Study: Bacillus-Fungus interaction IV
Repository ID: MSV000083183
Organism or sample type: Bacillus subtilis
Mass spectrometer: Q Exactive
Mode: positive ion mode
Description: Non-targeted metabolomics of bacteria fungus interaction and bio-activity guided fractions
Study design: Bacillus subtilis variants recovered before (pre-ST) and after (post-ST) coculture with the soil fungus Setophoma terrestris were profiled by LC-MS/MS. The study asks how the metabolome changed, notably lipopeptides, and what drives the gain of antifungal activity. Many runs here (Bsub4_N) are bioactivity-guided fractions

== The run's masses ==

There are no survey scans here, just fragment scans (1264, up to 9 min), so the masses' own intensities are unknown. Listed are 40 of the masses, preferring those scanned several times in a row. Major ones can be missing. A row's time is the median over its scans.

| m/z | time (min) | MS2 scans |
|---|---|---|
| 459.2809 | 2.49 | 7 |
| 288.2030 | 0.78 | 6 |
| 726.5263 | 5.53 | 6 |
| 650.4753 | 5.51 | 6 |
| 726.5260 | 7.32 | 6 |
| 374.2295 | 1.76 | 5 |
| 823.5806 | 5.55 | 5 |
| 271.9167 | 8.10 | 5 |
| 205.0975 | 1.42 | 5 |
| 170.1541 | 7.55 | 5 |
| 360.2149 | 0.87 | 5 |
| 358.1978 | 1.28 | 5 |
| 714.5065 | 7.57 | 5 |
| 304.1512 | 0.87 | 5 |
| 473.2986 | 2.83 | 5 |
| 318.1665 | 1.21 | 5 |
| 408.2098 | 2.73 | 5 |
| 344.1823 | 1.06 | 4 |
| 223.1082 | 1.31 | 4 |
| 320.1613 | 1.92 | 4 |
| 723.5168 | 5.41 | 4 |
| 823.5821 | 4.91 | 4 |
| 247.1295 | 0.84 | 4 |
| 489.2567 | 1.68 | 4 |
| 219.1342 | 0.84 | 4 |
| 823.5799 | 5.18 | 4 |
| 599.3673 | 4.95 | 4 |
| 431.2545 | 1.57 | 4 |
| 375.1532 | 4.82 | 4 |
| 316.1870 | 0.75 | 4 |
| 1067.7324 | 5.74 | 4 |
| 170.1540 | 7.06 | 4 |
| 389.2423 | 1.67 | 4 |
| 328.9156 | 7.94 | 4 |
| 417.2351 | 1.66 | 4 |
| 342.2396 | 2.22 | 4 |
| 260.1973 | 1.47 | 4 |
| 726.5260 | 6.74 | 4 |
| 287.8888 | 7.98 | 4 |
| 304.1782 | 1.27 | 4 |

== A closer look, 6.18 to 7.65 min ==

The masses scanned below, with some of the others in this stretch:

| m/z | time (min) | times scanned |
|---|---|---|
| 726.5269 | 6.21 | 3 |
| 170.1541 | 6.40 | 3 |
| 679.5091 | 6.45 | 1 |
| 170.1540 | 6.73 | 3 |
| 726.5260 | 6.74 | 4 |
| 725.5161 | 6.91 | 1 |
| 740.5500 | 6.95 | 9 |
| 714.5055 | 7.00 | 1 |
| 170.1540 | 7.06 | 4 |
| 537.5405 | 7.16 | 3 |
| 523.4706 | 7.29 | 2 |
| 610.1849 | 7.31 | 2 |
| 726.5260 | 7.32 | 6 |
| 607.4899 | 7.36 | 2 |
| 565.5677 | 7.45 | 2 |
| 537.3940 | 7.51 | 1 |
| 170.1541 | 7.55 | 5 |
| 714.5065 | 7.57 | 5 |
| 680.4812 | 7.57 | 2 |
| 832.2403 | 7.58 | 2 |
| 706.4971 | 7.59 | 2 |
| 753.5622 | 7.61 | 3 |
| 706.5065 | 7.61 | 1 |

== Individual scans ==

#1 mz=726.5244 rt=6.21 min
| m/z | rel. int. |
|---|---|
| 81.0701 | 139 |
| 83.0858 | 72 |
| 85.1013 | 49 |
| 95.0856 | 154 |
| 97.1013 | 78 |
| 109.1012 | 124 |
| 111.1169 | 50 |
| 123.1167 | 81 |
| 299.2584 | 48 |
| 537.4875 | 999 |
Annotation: C37H77NO10P+; most likely C37H73O10P as [M+NH4]+. No structure assigned. (p = 0.76).
Peak formulas, by exact mass: m/z 81.0701 C6H9+ | m/z 83.0858 C6H11+ | m/z 85.1013 C6H13+ | m/z 95.0856 C7H11+ | m/z 97.1013 C7H13+ | m/z 109.1012 C8H13+ | m/z 111.1169 C8H15+ | m/z 123.1167 C9H15+ | m/z 299.2584 C18H35O3+ | m/z 537.4875 C34H65O4+

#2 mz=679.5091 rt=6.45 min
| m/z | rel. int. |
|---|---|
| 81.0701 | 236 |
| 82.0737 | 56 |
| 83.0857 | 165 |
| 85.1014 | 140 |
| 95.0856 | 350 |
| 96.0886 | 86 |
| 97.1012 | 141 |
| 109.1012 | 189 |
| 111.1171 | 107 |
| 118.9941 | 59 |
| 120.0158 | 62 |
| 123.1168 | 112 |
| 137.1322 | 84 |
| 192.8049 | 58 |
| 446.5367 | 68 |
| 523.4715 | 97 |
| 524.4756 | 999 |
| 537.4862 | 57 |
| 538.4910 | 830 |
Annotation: The ion is C36H73NO8P+. The selected precursor is its M+1 isotope peak.

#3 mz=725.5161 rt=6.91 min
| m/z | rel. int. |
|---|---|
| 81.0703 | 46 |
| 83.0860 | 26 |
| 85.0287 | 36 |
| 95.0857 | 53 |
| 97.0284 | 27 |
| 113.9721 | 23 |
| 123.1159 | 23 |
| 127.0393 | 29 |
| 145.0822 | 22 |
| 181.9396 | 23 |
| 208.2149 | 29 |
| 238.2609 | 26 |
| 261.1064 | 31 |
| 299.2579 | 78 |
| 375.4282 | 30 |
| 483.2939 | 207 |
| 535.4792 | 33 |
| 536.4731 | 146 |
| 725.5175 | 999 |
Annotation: C39H74NaO10+; most likely C39H74O10 as [M+Na]+. No structure assigned. (p = 0.76).
Peak formulas, by exact mass: m/z 81.0703 C6H9+ | m/z 83.0860 C6H11+ | m/z 85.0287 C4H5O2+ | m/z 95.0857 C7H11+ | m/z 97.0284 C5H5O2+ | m/z 127.0393 C6H7O3+ | m/z 299.2579 C18H35O3+ | m/z 483.2939 C24H44NaO8+ | m/z 725.5175 precursor
Candidates for C39H74O10 [M+Na]+, with the chance of each: GGL.4, CCC(C)CCCCCCCCCCC(=O)OCC(COC1OC(C(O)CO)C(O)C1O)OC(=O)CCCCCCCCCCC(C)CC 0.09 | CC(C)CCCCCCCCCCCC(=O)OCC(COC1OC(C(O)CO)C(O)C1O)OC(=O)CCCCCCCCCCCC(C)C (in silico) 0.04 | CCCCCCCCCCCCCCC(=O)OCC(COC1OC(C(O)CO)C(O)C1O)OC(=O)CCCCCCCCCCCCCC (in silico) 0.04 | other 0.83

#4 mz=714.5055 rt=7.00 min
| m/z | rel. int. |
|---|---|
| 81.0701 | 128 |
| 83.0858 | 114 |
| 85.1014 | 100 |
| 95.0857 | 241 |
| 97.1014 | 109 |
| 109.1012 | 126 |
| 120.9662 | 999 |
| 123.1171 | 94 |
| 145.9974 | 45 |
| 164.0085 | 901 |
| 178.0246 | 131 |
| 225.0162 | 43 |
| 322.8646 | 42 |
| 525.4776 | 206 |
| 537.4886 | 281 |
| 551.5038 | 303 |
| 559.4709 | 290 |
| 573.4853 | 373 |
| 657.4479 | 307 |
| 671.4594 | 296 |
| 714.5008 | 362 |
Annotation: The ion is C37H74NNaO8P+. (p = 0.97). Likely class: Glycerophospholipids.
Peak formulas, by exact mass: m/z 81.0701 C6H9+ | m/z 83.0858 C6H11+ | m/z 85.1014 C6H13+ | m/z 95.0857 C7H11+ | m/z 97.1014 C7H13+ | m/z 109.1012 C8H13+ | m/z 123.1171 C9H15+ | m/z 145.9974 C2H6NNaO3P+ | m/z 164.0085 C2H8NNaO4P+ | m/z 178.0246 C3H10NNaO4P+ | m/z 537.4886 C34H65O4+ | m/z 573.4853 C35H66NaO4+ | m/z 657.4479 C34H67NaO8P+ (loss of C3H7N) | m/z 714.5008 precursor

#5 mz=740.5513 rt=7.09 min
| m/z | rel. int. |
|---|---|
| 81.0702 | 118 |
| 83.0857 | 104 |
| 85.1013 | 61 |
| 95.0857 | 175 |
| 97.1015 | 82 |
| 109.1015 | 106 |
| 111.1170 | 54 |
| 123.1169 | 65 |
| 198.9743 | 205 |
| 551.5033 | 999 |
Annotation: Low-mass fragments fit 123.1169 C9H15+, 111.1170 C8H15+, 109.1015 C8H13+, 97.1015 C7H13+, 95.0857 C7H11+, 85.1013 C6H13+, 83.0857 C6H11+, 81.0702 C6H9+. Candidate ion formulas, none certain: C38H78NO12+ 0.35. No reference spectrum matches.

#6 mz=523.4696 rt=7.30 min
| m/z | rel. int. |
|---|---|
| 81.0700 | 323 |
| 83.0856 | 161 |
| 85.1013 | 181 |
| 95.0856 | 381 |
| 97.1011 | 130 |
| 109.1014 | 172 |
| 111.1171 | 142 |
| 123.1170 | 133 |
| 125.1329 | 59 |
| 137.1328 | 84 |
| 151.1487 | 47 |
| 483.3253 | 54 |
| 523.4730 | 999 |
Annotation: Best ion formula, uncertain: C33H63O4+. (p = 0.66).
Peak formulas, by exact mass: m/z 81.0700 C6H9+ | m/z 83.0856 C6H11+ | m/z 85.1013 C6H13+ | m/z 95.0856 C7H11+ | m/z 97.1011 C7H13+ | m/z 109.1014 C8H13+ | m/z 111.1171 C8H15+ | m/z 123.1170 C9H15+ | m/z 125.1329 C9H17+ | m/z 137.1328 C10H17+ | m/z 151.1487 C11H19+ | m/z 523.4730 precursor

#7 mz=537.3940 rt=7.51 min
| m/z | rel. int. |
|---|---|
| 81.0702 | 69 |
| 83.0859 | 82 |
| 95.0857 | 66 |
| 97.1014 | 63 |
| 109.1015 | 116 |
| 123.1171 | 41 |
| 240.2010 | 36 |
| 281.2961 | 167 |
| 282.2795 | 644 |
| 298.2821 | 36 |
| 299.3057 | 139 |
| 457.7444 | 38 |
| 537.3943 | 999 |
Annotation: Candidate ion formulas, none certain: C27H57N2O6S+ 0.83. Assuming C27H57N2O6S+: peaks explained: 299.3057 C18H39N2O+, 282.2795 C18H36NO+, 281.2961 C18H37N2+, 123.1171 C9H15+, 109.1015 C8H13+, 97.1014 C7H13+, 95.0857 C7H11+, 83.0859 C6H11+, 81.0702 C6H9+. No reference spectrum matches.

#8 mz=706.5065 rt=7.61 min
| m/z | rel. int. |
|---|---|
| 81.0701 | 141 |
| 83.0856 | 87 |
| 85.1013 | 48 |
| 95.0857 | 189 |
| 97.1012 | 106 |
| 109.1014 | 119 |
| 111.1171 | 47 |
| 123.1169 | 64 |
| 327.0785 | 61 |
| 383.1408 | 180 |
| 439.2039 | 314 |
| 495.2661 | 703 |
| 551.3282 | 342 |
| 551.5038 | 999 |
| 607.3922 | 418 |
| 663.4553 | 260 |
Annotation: Low-mass fragments fit 123.1169 C9H15+, 109.1014 C8H13+, 97.1012 C7H13+, 95.0857 C7H11+, 83.0856 C6H11+, 81.0701 C6H9+. No formula scored well. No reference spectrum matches.

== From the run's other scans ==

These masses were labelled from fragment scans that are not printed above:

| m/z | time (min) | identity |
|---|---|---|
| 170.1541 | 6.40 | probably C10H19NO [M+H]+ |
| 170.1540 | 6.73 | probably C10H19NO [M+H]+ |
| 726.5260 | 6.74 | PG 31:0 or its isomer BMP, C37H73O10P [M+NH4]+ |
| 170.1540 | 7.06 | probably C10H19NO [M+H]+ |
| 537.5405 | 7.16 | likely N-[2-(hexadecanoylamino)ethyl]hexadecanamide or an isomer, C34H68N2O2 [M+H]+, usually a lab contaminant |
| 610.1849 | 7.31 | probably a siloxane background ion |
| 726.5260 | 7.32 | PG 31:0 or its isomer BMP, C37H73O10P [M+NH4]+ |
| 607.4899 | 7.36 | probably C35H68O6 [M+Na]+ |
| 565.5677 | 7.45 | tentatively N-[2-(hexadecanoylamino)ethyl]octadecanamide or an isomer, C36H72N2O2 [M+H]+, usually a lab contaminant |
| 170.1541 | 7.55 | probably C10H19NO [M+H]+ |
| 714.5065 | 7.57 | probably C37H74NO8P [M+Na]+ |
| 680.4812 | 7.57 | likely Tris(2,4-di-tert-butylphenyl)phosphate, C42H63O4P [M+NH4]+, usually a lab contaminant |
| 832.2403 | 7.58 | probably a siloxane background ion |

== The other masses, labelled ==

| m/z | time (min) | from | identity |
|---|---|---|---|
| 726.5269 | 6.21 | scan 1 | probably C37H73O10P [M+NH4]+ |
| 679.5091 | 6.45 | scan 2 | perhaps an isotope peak of C36H73NO8P+ |
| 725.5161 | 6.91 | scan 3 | probably C39H74O10 [M+Na]+ |
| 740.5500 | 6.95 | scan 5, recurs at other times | no label (perhaps background, or a peak's tail) |
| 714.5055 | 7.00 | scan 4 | C37H74NNaO8P+ |
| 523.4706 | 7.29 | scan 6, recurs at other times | tentatively C33H63O4+ (perhaps background, or a peak's tail) |
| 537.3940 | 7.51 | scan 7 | no label |
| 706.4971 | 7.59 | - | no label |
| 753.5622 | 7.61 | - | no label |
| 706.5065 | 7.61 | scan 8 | no label |